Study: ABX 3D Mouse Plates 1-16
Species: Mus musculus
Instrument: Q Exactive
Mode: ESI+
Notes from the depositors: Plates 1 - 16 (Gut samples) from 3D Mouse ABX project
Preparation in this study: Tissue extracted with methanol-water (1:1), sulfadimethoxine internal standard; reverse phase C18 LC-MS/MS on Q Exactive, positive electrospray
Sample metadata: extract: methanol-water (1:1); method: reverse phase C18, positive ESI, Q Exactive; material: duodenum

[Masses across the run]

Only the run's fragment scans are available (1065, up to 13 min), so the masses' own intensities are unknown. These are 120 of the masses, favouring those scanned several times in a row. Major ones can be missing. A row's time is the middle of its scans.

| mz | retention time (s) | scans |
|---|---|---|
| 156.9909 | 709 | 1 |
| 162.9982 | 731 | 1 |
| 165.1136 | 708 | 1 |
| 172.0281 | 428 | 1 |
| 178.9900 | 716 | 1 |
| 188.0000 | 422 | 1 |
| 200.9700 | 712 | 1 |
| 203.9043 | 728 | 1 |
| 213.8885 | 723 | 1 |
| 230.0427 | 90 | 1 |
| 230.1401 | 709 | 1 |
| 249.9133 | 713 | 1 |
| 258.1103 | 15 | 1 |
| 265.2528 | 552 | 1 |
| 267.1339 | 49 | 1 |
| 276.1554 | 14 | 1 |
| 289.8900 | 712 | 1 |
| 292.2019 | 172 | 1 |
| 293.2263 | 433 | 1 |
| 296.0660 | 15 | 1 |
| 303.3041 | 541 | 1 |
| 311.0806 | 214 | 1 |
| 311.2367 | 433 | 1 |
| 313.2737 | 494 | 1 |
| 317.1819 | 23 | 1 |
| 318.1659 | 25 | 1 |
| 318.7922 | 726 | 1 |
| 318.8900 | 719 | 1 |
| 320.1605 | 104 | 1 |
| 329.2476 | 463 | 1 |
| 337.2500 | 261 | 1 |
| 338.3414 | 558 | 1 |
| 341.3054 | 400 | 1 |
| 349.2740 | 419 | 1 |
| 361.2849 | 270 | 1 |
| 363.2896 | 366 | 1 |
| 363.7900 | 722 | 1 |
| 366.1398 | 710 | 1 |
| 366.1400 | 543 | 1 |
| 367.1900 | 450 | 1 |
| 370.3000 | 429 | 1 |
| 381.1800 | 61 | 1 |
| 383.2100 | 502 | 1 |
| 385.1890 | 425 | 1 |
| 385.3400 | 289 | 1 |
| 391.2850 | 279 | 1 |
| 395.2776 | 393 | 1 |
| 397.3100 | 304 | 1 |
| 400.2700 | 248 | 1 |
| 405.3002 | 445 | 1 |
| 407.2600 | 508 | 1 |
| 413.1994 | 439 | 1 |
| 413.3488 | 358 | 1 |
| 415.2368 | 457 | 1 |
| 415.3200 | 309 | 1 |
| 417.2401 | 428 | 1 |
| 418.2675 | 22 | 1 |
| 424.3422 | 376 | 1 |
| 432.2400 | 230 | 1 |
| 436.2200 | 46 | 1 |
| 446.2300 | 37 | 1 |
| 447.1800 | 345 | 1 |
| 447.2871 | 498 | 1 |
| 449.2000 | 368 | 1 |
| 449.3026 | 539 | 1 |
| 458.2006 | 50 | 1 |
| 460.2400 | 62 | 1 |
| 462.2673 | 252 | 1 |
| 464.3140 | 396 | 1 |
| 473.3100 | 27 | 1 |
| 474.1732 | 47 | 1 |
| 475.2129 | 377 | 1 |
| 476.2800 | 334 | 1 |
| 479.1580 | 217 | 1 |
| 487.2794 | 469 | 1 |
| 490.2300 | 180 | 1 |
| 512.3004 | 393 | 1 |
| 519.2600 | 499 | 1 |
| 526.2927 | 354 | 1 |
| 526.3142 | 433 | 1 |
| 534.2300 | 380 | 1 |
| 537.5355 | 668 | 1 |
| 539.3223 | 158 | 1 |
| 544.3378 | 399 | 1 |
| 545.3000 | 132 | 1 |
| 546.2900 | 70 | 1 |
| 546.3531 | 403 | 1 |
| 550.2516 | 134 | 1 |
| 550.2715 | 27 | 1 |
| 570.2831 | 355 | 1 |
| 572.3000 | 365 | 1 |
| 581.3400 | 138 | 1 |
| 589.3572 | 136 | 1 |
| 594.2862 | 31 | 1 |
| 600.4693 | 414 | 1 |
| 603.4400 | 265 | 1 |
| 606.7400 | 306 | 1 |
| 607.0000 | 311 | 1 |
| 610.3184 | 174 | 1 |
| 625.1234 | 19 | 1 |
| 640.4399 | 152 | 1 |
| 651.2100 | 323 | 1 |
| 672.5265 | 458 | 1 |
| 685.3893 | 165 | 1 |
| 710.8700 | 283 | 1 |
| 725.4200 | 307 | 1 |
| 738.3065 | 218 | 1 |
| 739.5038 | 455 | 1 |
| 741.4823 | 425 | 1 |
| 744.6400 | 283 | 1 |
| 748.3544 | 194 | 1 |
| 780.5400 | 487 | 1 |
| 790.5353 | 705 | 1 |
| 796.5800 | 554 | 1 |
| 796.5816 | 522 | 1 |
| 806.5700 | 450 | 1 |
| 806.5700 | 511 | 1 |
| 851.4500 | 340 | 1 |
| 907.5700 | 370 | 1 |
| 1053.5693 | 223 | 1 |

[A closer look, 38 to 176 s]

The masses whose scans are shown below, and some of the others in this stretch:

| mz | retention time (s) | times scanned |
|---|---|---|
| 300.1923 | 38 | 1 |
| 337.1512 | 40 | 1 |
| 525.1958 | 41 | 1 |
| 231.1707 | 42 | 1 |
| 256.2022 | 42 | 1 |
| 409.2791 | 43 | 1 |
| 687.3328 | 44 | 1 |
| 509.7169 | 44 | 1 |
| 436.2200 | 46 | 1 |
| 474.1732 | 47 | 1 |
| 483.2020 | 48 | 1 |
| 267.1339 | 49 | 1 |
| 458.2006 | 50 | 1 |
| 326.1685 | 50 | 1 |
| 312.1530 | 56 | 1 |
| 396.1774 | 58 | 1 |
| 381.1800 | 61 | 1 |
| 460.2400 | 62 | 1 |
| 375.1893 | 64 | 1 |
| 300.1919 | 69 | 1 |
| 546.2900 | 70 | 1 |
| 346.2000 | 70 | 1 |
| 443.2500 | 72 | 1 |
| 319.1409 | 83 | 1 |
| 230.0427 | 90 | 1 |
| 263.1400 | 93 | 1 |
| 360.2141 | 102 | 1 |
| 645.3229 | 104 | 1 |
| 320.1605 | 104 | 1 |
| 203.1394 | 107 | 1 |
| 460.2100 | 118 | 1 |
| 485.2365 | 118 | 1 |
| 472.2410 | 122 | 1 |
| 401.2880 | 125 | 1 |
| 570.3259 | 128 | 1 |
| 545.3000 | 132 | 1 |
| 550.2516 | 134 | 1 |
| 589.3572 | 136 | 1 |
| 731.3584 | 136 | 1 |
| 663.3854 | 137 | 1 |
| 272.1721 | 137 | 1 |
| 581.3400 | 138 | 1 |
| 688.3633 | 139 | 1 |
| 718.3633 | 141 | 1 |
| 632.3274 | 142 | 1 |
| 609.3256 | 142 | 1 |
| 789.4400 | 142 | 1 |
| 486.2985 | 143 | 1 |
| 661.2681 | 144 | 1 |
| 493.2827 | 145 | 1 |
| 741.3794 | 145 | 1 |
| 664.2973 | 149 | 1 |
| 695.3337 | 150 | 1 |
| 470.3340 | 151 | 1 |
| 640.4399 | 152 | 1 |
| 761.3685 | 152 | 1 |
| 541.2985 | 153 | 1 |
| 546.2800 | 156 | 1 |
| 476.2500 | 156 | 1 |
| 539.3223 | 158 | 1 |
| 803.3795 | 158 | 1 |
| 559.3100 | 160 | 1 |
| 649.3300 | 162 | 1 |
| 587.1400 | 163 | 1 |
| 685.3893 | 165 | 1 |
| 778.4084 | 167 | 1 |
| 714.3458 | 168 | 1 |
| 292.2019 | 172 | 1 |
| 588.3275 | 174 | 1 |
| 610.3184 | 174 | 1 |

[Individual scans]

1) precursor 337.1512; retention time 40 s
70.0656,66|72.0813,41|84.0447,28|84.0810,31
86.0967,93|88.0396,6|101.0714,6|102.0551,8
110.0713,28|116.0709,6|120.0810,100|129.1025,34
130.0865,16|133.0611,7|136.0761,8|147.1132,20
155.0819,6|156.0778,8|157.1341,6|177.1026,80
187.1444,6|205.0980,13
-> Likely formula C15H20N4O5 ([M+H]+, ion C15H21N4O5+). Likely class: Polypeptides.
Peaks:
  205.0980 C11H13N2O2+ loss of C4H8N2O3
  177.1026 C10H13N2O+ loss of C5H8N2O4
  157.1341 C8H17N2O+ loss of C7H4N2O4
  156.0778 C6H10N3O2+ loss of C9H11NO3
  155.0819 C7H11N2O2+ loss of C8H10N2O3
  147.1132 C6H15N2O2+ loss of C9H6N2O3
  136.0761 C8H10NO+
  133.0611 C4H9N2O3+
  130.0865 C6H12NO2+
  129.1025 C6H13N2O+
  120.0810 C8H10N+
  116.0709 C5H10NO2+
  110.0713 C5H8N3+
  102.0551 C4H8NO2+
  101.0714 C4H9N2O+
  88.0396 C3H6NO2+
  86.0967 C5H12N+
  84.0810 C5H10N+
  84.0447 C4H6NO+
  72.0813 C4H10N+
  70.0656 C4H8N+
Ranked candidates for C15H20N4O5 [M+H]+:
  NCC(=O)NC(Cc1ccccc1)C(=O)NCC(=O)NCC(=O)O: 51%
  other: 49%

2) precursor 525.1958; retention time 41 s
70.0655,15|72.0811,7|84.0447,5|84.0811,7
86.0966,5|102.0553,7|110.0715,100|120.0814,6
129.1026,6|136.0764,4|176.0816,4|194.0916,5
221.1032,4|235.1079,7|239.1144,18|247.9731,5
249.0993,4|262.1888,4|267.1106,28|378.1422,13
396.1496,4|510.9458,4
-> Fragments with one fitting formula: 129.1026 C6H13N2O+, 120.0814 C8H10N+, 110.0715 C5H8N3+, 102.0553 C4H8NO2+, 84.0811 C5H10N+, 72.0811 C4H10N+, 70.0655 C4H8N+.

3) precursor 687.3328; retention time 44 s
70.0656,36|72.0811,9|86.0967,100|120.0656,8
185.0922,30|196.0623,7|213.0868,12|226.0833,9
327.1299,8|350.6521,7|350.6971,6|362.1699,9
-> Best ion formula, uncertain: C28H47N8O12+.
Peaks:
  213.0868 C9H13N2O4+
  196.0623 C10H6N5+
  185.0922 C8H13N2O3+
  120.0656 C4H10NO3+
  86.0967 C5H12N+
  72.0811 C4H10N+
  70.0656 C4H8N+

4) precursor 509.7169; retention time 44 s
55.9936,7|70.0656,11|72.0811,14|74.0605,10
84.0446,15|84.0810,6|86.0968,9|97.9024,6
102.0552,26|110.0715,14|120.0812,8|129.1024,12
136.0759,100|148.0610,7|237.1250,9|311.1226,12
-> Fragments with one fitting formula: 136.0759 C8H10NO+, 129.1024 C6H13N2O+, 120.0812 C8H10N+, 110.0715 C5H8N3+, 102.0552 C4H8NO2+, 86.0968 C5H12N+, 84.0810 C5H10N+, 84.0446 C4H6NO+, 74.0605 C3H8NO+, 72.0811 C4H10N+, 70.0656 C4H8N+.

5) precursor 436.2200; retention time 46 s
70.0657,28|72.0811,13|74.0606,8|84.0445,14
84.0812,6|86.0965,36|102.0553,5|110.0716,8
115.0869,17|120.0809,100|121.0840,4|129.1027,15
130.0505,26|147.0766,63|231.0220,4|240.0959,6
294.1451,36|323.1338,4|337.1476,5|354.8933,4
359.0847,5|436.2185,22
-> Likely formula C20H29N5O6 ([M+H]+, ion C20H30N5O6+). Likely class: Polypeptides.
Peaks:
  436.2185 C20H30N5O6+ precursor
  294.1451 C14H20N3O4+ loss of C6H10N2O2
  147.0766 C5H11N2O3+
  130.0505 C5H8NO3+
  129.1027 C6H13N2O+
  120.0809 C8H10N+
  115.0869 C5H11N2O+
  110.0716 C5H8N3+
  102.0553 C4H8NO2+
  86.0965 C5H12N+
  84.0812 C5H10N+
  84.0445 C4H6NO+
  74.0606 C3H8NO+
  72.0811 C4H10N+
  70.0657 C4H8N+
Ranked candidates for C20H29N5O6 [M+H]+:
  CC(N)C(=O)NC(C)C(=O)NC(Cc1ccccc1)C(=O)NC(CCC(N)=O)C(=O)O (in silico): 20%
  other: 80%

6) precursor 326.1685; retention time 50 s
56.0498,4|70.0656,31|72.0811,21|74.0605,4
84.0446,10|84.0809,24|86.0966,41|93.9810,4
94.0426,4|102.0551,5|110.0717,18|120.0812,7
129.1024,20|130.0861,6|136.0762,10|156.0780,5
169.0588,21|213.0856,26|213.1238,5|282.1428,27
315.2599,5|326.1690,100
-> Likely formula C13H25N3O5 ([M+Na]+, ion C13H25N3NaO5+).
Peaks:
  326.1690 C13H25N3NaO5+ precursor
  282.1428 C11H21N3NaO4+ loss of C2H4O
  213.1238 C10H17N2O3+ loss of C3H8NNaO2
  213.0856 C7H14N2NaO4+ loss of C6H11NO
  169.0588 C5H10N2NaO3+ loss of C8H15NO2
  136.0762 C8H10NO+
  130.0861 C6H12NO2+ loss of C7H13N2NaO3
  129.1024 C6H13N2O+ loss of C7H12NNaO4
  120.0812 C8H10N+
  110.0717 C5H8N3+
  102.0551 C4H8NO2+
  86.0966 C5H12N+
  84.0809 C5H10N+
  84.0446 C4H6NO+
  74.0605 C3H8NO+
  72.0811 C4H10N+
  70.0656 C4H8N+
  56.0498 C3H6N+

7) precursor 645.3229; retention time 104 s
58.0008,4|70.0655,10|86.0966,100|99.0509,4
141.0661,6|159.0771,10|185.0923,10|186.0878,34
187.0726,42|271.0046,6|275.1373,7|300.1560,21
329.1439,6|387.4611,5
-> Best ion formula, uncertain: C26H45N8O11+.
Peaks:
  329.1439 C12H25O10+
  275.1373 C11H15N8O+
  271.0046 C5H7N2O11+
  186.0878 C7H12N3O3+
  185.0923 C8H13N2O3+
  159.0771 C6H11N2O3+
  141.0661 C6H9N2O2+
  86.0966 C5H12N+
  70.0655 C4H8N+

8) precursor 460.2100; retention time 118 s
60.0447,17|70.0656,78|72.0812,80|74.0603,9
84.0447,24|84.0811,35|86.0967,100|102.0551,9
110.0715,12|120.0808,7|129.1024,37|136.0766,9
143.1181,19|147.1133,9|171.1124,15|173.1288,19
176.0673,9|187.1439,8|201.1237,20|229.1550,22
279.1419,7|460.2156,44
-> Fragments with one fitting formula: 173.1288 C8H17N2O2+, 147.1133 C6H15N2O2+, 143.1181 C7H15N2O+, 136.0766 C8H10NO+, 129.1024 C6H13N2O+, 120.0808 C8H10N+, 110.0715 C5H8N3+, 102.0551 C4H8NO2+, 86.0967 C5H12N+, 84.0811 C5H10N+, 84.0447 C4H6NO+, 74.0603 C3H8NO+, 72.0812 C4H10N+, 70.0656 C4H8N+, 60.0447 C2H6NO+.

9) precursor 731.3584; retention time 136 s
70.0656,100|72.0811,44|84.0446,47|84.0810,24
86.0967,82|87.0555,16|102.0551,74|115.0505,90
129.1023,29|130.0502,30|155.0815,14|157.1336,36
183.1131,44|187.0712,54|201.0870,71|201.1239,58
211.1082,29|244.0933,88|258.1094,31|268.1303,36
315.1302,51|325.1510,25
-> Likely formula C30H50N8O13 ([M+H]+, ion C30H51N8O13+). Likely class: Polypeptides.
Peaks:
  244.0933 C9H14N3O5+
  211.1082 C10H15N2O3+
  201.1239 C9H17N2O3+
  201.0870 C8H13N2O4+
  187.0712 C7H11N2O4+
  183.1131 C9H15N2O2+
  157.1336 C8H17N2O+
  155.0815 C7H11N2O2+
  130.0502 C5H8NO3+
  129.1023 C6H13N2O+
  115.0505 C4H7N2O2+
  102.0551 C4H8NO2+
  87.0555 C3H7N2O+
  86.0967 C5H12N+
  84.0810 C5H10N+
  84.0446 C4H6NO+
  72.0811 C4H10N+
  70.0656 C4H8N+

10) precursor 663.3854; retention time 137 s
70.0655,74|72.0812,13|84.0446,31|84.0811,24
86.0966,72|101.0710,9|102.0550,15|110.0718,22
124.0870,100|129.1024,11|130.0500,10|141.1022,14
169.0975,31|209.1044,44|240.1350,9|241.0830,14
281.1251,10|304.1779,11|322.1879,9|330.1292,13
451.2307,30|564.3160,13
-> Fragments with one fitting formula: 169.0975 C8H13N2O2+, 141.1022 C7H13N2O+, 130.0500 C5H8NO3+, 129.1024 C6H13N2O+, 124.0870 C6H10N3+, 102.0550 C4H8NO2+, 101.0710 C4H9N2O+, 86.0966 C5H12N+, 84.0811 C5H10N+, 84.0446 C4H6NO+, 72.0812 C4H10N+, 70.0655 C4H8N+.

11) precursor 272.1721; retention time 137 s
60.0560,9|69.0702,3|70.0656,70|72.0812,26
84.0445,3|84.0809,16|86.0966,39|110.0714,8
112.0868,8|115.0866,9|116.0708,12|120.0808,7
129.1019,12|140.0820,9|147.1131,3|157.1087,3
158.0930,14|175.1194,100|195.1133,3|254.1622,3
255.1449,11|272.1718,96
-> Tentatively Prolylarginine, N=C(N)NCCCC(NC(=O)C1CCCN1)C(=O)O or a related isomer (C11H21N5O3, [M+H]+). Likely class: Carboxylic acids and derivatives. This scan alone may not settle the call.
Peaks:
  272.1718 C11H22N5O3+ precursor
  255.1449 C11H19N4O3+ loss of NH3
  175.1194 C6H15N4O2+ loss of C5H7NO
  158.0930 C6H12N3O2+ loss of C5H10N2O
  140.0820 C6H10N3O+ loss of C5H12N2O2
  129.1019 C6H13N2O+ loss of C5H9N3O2
  120.0808 C8H10N+ loss of C3H12N4O3
  116.0708 C5H10NO2+ loss of C6H12N4O
  115.0866 C5H11N2O+ loss of C6H11N3O2
  112.0868 C5H10N3+ loss of C6H12N2O3
  110.0714 C5H8N3+ loss of C6H14N2O3
  86.0966 C5H12N+ loss of C6H10N4O3
  84.0809 C5H10N+ loss of C6H12N4O3
  72.0812 C4H10N+
  70.0656 C4H8N+

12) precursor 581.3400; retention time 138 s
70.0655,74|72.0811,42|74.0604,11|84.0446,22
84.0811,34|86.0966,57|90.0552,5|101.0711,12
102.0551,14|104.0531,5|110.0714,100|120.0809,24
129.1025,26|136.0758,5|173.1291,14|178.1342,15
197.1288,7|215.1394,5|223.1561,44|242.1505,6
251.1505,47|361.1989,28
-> Likely formula C26H44N8O7 ([M+H]+, ion C26H45N8O7+). Likely class: Polypeptides.
Peaks:
  251.1505 C12H19N4O2+
  242.1505 C11H20N3O3+
  223.1561 C11H19N4O+
  215.1394 C10H19N2O3+
  197.1288 C10H17N2O2+
  178.1342 C10H16N3+
  173.1291 C8H17N2O2+
  136.0758 C8H10NO+
  129.1025 C6H13N2O+
  120.0809 C8H10N+
  110.0714 C5H8N3+
  102.0551 C4H8NO2+
  101.0711 C4H9N2O+
  90.0552 C3H8NO2+
  86.0966 C5H12N+
  84.0811 C5H10N+
  84.0446 C4H6NO+
  74.0604 C3H8NO+
  72.0811 C4H10N+
  70.0655 C4H8N+
Ranked candidates for C26H44N8O7 [M+H]+:
  CC(C)CC(NC(=O)C(N)Cc1cnc[nH]1)C(=O)NC(CCC(N)=O)C(=O)NC(CC(C)C)C(=O)NC(C)C(=O)O (in silico): 8%
  CC(C)CC(N)C(=O)NC(Cc1cnc[nH]1)C(=O)NC(CCC(N)=O)C(=O)NC(CC(C)C)C(=O)NC(C)C(=O)O (in silico): 4%
  other: 88%

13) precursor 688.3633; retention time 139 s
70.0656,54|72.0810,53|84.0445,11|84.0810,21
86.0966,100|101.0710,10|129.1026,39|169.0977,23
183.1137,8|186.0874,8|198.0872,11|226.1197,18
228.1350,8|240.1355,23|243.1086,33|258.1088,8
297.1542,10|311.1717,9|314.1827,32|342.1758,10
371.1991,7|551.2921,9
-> Fragments with one fitting formula: 169.0977 C8H13N2O2+, 129.1026 C6H13N2O+, 101.0710 C4H9N2O+, 86.0966 C5H12N+, 84.0810 C5H10N+, 84.0445 C4H6NO+, 72.0810 C4H10N+, 70.0656 C4H8N+.

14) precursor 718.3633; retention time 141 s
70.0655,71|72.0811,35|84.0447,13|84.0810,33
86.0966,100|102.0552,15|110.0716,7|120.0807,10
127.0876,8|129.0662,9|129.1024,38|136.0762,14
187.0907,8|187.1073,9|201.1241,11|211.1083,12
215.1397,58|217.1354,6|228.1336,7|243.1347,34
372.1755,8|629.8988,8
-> Best ion formula, uncertain: C30H52N7O13+.
Peaks:
  215.1397 C10H19N2O3+
  211.1083 C10H15N2O3+
  201.1241 C9H17N2O3+
  187.1073 C8H15N2O3+
  136.0762 C8H10NO+
  129.1024 C6H13N2O+
  129.0662 C5H9N2O2+
  127.0876 C6H11N2O+
  120.0807 C8H10N+
  110.0716 C5H8N3+
  102.0552 C4H8NO2+
  86.0966 C5H12N+
  84.0810 C5H10N+
  84.0447 C4H6NO+
  72.0811 C4H10N+
  70.0655 C4H8N+

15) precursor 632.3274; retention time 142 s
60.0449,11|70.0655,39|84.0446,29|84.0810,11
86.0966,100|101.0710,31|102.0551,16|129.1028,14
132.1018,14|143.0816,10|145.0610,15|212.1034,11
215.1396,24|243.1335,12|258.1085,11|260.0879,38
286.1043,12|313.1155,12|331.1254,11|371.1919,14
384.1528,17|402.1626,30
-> Likely formula C26H45N7O11 ([M+H]+, ion C26H46N7O11+).
Peaks:
  402.1626 C15H24N5O8+
  384.1528 C15H22N5O7+
  313.1155 C12H17N4O6+
  260.0879 C9H14N3O6+
  258.1085 C10H16N3O5+
  243.1335 C11H19N2O4+
  215.1396 C10H19N2O3+
  212.1034 C9H14N3O3+
  145.0610 C5H9N2O3+
  143.0816 C6H11N2O2+
  132.1018 C6H14NO2+
  129.1028 C6H13N2O+
  102.0551 C4H8NO2+
  101.0710 C4H9N2O+
  86.0966 C5H12N+
  84.0810 C5H10N+
  84.0446 C4H6NO+
  70.0655 C4H8N+
  60.0449 C2H6NO+

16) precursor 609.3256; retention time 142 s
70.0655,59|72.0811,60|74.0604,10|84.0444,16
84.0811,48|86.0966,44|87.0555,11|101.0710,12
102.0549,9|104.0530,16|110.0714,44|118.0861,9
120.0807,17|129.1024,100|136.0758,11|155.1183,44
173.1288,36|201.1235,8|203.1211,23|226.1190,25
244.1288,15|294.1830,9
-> The ion is C28H45N6O9+.
Peaks:
  244.1288 C10H18N3O4+
  226.1190 C10H16N3O3+
  201.1235 C9H17N2O3+
  173.1288 C8H17N2O2+
  155.1183 C8H15N2O+
  136.0758 C8H10NO+
  129.1024 C6H13N2O+
  120.0807 C8H10N+
  118.0861 C5H12NO2+
  110.0714 C5H8N3+
  102.0549 C4H8NO2+
  101.0710 C4H9N2O+
  87.0555 C3H7N2O+
  86.0966 C5H12N+
  84.0811 C5H10N+
  84.0444 C4H6NO+
  74.0604 C3H8NO+
  72.0811 C4H10N+
  70.0655 C4H8N+

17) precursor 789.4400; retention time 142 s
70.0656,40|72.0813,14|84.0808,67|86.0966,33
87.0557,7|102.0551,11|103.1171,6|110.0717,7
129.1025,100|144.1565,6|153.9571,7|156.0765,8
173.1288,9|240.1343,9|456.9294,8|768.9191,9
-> Fragments with one fitting formula: 173.1288 C8H17N2O2+, 156.0765 C6H10N3O2+, 129.1025 C6H13N2O+, 110.0717 C5H8N3+, 102.0551 C4H8NO2+, 87.0557 C3H7N2O+, 86.0966 C5H12N+, 84.0808 C5H10N+, 72.0813 C4H10N+, 70.0656 C4H8N+.

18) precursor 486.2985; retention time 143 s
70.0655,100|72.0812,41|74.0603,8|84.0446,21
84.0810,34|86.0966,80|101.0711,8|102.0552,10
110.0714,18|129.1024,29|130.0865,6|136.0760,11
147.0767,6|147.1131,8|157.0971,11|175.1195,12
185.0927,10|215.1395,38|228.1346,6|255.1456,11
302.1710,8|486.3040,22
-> Fragments with one fitting formula: 147.1131 C6H15N2O2+, 147.0767 C5H11N2O3+, 136.0760 C8H10NO+, 130.0865 C6H12NO2+, 129.1024 C6H13N2O+, 110.0714 C5H8N3+, 102.0552 C4H8NO2+, 101.0711 C4H9N2O+, 86.0966 C5H12N+, 84.0810 C5H10N+, 84.0446 C4H6NO+, 74.0603 C3H8NO+, 72.0812 C4H10N+, 70.0655 C4H8N+.

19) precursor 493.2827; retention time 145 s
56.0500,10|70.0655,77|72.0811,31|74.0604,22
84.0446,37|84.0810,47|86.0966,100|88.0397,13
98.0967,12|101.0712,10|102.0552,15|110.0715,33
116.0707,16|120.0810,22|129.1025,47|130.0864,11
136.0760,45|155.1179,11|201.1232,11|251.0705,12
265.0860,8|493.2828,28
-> Best ion formula, uncertain: C28H37N4O4+.
Peaks:
  493.2828 C28H37N4O4+ precursor
  265.0860 C17H13O3+
  251.0705 C16H11O3+
  201.1232 C9H17N2O3+
  155.1179 C8H15N2O+
  136.0760 C8H10NO+
  130.0864 C6H12NO2+
  129.1025 C6H13N2O+
  120.0810 C8H10N+
  116.0707 C5H10NO2+
  110.0715 C5H8N3+
  102.0552 C4H8NO2+
  101.0712 C4H9N2O+
  98.0967 C6H12N+
  88.0397 C3H6NO2+
  86.0966 C5H12N+
  84.0810 C5H10N+
  84.0446 C4H6NO+
  74.0604 C3H8NO+
  72.0811 C4H10N+
  70.0655 C4H8N+
  56.0500 C3H6N+
Ranked candidates for C28H36N4O4 [M+H]+:
  O=C1C2c3cc(ccc3OC2c2ccc(O)cc2)C2CC(O)=NCCCN1CCCCNCCCN2: 21%
  other: 79%

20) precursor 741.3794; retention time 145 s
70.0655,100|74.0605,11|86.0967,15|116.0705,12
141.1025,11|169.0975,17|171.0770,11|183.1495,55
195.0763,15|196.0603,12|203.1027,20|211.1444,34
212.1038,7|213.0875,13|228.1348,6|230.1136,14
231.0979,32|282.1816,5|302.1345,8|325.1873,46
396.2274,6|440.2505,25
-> Likely formula C32H52N8O12 ([M+H]+, ion C32H53N8O12+).
Peaks:
  302.1345 C12H20N3O6+
  282.1816 C14H24N3O3+
  231.0979 C9H15N2O5+
  230.1136 C9H16N3O4+
  228.1348 C10H18N3O3+
  213.0875 C9H13N2O4+
  212.1038 C9H14N3O3+
  211.1444 C11H19N2O2+
  203.1027 C8H15N2O4+
  196.0603 C9H10NO4+
  195.0763 C9H11N2O3+
  183.1495 C10H19N2O+
  171.0770 C7H11N2O3+
  169.0975 C8H13N2O2+
  141.1025 C7H13N2O+
  116.0705 C5H10NO2+
  86.0967 C5H12N+
  74.0605 C3H8NO+
  70.0655 C4H8N+
Ranked candidates for C32H52N8O12 [M+H]+:
  CC(C)CC(NC(=O)C1CCCN1C(=O)C(C)NC(=O)C(CCC(=O)O)NC(=O)C(N)C(C)O)C(=O)NC(CC(N)=O)C(=O)N1CCCC1C(=O)O (in silico): 12%
  other: 88%

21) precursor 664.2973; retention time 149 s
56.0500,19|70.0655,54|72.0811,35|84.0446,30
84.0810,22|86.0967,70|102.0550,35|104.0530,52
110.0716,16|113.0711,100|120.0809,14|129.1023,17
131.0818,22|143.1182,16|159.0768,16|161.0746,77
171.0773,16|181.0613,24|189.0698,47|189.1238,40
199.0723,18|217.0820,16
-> Likely formula C26H45N7O11S ([M+H]+, ion C26H46N7O11S+).
Peaks:
  217.0820 C8H13N2O5+
  189.1238 C8H17N2O3+
  181.0613 C8H9N2O3+
  171.0773 C7H11N2O3+
  161.0746 C6H13N2OS+
  159.0768 C6H11N2O3+
  143.1182 C7H15N2O+
  131.0818 C5H11N2O2+
  129.1023 C6H13N2O+
  120.0809 C8H10N+
  113.0711 C5H9N2O+
  110.0716 C5H8N3+
  104.0530 C4H10NS+
  102.0550 C4H8NO2+
  86.0967 C5H12N+
  84.0810 C5H10N+
  84.0446 C4H6NO+
  72.0811 C4H10N+
  70.0655 C4H8N+
  56.0500 C3H6N+

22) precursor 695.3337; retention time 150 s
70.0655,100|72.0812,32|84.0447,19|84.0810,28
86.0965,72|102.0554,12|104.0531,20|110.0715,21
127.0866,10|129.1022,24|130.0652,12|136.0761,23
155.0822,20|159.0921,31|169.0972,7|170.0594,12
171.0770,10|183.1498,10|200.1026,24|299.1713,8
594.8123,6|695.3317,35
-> Best ion formula, uncertain: C28H48N8NaO11+. This ion alone may not settle the call.
Peaks:
  695.3317 C28H48N8NaO11+ precursor
  200.1026 C8H14N3O3+
  183.1498 C10H19N2O+
  171.0770 C7H11N2O3+
  170.0594 C11H8NO+
  169.0972 C8H13N2O2+
  159.0921 C10H11N2+
  155.0822 C7H11N2O2+
  136.0761 C8H10NO+
  130.0652 C9H8N+
  129.1022 C6H13N2O+
  127.0866 C6H11N2O+
  110.0715 C5H8N3+
  102.0554 C4H8NO2+
  86.0965 C5H12N+
  84.0810 C5H10N+
  84.0447 C4H6NO+
  72.0812 C4H10N+
  70.0655 C4H8N+

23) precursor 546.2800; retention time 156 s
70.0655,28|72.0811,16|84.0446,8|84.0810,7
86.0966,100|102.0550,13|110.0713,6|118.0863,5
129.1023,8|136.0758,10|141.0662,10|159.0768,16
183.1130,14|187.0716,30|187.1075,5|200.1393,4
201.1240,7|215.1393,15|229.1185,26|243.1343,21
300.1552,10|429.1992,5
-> Likely formula C23H39N5O10 ([M+H]+, ion C23H40N5O10+).
Peaks:
  429.1992 C18H29N4O8+ loss of C5H11NO2
  300.1552 C13H22N3O5+
  243.1343 C11H19N2O4+
  229.1185 C10H17N2O4+
  215.1393 C10H19N2O3+
  201.1240 C9H17N2O3+
  187.1075 C8H15N2O3+
  187.0716 C7H11N2O4+
  183.1130 C9H15N2O2+
  159.0768 C6H11N2O3+
  141.0662 C6H9N2O2+
  136.0758 C8H10NO+
  129.1023 C6H13N2O+
  118.0863 C5H12NO2+
  110.0713 C5H8N3+
  102.0550 C4H8NO2+
  86.0966 C5H12N+
  84.0810 C5H10N+
  84.0446 C4H6NO+
  72.0811 C4H10N+
  70.0655 C4H8N+

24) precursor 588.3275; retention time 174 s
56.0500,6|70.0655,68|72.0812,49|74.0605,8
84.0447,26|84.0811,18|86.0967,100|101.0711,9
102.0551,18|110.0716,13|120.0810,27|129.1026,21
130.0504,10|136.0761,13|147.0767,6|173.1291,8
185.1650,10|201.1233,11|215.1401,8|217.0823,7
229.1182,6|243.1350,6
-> The ion is C26H46N5O10+.
Peaks:
  243.1350 C11H19N2O4+
  229.1182 C10H17N2O4+
  217.0823 C8H13N2O5+
  215.1401 C10H19N2O3+
  201.1233 C9H17N2O3+
  185.1650 C10H21N2O+
  173.1291 C8H17N2O2+
  147.0767 C5H11N2O3+
  136.0761 C8H10NO+
  130.0504 C5H8NO3+
  129.1026 C6H13N2O+
  120.0810 C8H10N+
  110.0716 C5H8N3+
  102.0551 C4H8NO2+
  101.0711 C4H9N2O+
  86.0967 C5H12N+
  84.0811 C5H10N+
  84.0447 C4H6NO+
  74.0605 C3H8NO+
  72.0812 C4H10N+
  70.0655 C4H8N+
  56.0500 C3H6N+

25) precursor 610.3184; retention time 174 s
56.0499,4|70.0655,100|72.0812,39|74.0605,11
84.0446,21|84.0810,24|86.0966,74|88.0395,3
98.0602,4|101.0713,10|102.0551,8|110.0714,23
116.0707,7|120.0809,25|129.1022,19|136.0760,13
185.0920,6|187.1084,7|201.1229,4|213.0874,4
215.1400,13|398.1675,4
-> Fragments with one fitting formula: 136.0760 C8H10NO+, 129.1022 C6H13N2O+, 120.0809 C8H10N+, 116.0707 C5H10NO2+, 110.0714 C5H8N3+, 102.0551 C4H8NO2+, 101.0713 C4H9N2O+, 86.0966 C5H12N+, 84.0810 C5H10N+, 84.0446 C4H6NO+, 74.0605 C3H8NO+, 72.0812 C4H10N+, 70.0655 C4H8N+.

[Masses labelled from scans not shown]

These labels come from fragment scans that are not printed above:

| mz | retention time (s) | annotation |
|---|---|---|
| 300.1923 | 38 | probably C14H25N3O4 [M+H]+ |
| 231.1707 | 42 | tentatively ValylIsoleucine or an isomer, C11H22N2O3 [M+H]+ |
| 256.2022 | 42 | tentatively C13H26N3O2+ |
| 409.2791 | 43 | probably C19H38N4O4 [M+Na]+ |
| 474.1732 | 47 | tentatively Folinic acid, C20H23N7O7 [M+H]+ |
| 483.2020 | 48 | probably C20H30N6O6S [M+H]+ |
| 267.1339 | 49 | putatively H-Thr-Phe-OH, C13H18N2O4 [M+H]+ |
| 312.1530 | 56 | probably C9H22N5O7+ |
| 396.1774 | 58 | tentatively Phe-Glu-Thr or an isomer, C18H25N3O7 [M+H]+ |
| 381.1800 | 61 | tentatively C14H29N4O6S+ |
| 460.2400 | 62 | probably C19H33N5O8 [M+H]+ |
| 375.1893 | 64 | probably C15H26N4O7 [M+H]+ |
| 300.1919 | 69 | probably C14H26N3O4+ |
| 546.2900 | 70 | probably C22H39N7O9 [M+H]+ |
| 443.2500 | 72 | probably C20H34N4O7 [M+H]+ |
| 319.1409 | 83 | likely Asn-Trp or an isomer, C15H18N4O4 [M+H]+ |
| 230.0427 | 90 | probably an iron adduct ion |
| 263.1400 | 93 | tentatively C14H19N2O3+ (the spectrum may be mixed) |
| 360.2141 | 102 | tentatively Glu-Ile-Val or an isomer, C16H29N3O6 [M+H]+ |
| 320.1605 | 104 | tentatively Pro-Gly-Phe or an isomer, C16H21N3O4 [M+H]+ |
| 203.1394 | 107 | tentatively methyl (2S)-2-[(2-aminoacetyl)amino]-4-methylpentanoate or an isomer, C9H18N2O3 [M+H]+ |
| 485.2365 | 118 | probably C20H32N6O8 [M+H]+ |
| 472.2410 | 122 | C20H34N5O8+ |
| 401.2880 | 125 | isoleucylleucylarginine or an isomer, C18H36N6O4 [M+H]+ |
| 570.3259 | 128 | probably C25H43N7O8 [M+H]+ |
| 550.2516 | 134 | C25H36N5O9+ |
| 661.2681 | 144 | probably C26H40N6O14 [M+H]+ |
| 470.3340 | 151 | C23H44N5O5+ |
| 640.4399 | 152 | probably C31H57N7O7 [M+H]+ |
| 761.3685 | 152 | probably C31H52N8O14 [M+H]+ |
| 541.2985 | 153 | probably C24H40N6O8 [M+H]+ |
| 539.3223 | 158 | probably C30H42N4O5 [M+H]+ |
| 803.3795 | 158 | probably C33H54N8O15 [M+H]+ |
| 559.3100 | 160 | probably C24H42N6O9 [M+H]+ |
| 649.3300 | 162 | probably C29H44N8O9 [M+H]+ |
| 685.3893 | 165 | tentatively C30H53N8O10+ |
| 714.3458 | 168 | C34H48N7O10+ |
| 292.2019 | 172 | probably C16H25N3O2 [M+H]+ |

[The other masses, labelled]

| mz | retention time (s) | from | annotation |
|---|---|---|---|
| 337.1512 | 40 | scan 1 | probably C15H20N4O5 [M+H]+ |
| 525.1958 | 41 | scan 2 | unknown |
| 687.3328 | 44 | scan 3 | tentatively C28H47N8O12+ |
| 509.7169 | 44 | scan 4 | unknown |
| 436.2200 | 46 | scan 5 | probably C20H29N5O6 [M+H]+ |
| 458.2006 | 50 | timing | probably [M+Na]+ of the molecule that gives 436.2200 (C20H29N5O6) |
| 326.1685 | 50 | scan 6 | probably C13H25N3O5 [M+Na]+ |
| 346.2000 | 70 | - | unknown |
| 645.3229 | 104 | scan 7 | tentatively C26H45N8O11+ |
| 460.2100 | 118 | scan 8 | unknown |
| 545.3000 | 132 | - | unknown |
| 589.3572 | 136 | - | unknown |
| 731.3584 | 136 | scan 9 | probably C30H50N8O13 [M+H]+ |
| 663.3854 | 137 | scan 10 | unknown |
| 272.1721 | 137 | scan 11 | tentatively Prolylarginine or an isomer, C11H21N5O3 [M+H]+ |
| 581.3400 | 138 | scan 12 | probably C26H44N8O7 [M+H]+ |
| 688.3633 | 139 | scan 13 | unknown |
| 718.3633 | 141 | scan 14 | tentatively C30H52N7O13+ |
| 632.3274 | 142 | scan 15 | probably C26H45N7O11 [M+H]+ |
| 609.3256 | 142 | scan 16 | C28H45N6O9+ |
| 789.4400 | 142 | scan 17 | unknown |
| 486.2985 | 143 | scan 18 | unknown |
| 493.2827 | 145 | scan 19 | tentatively C28H37N4O4+ |
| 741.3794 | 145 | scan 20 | probably C32H52N8O12 [M+H]+ |
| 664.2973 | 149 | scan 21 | probably C26H45N7O11S [M+H]+ |
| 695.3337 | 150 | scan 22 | tentatively C28H48N8NaO11+ |
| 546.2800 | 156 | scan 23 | probably C23H39N5O10 [M+H]+ |
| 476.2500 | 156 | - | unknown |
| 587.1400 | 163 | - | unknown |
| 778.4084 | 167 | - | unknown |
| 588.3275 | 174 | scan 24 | C26H46N5O10+ |
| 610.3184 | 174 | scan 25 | unknown |

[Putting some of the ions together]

- At 46 s, 2 masses probably come from one molecule, C20H29N5O6: 436.2200 [M+H]+ and 458.2006 [M+Na]+.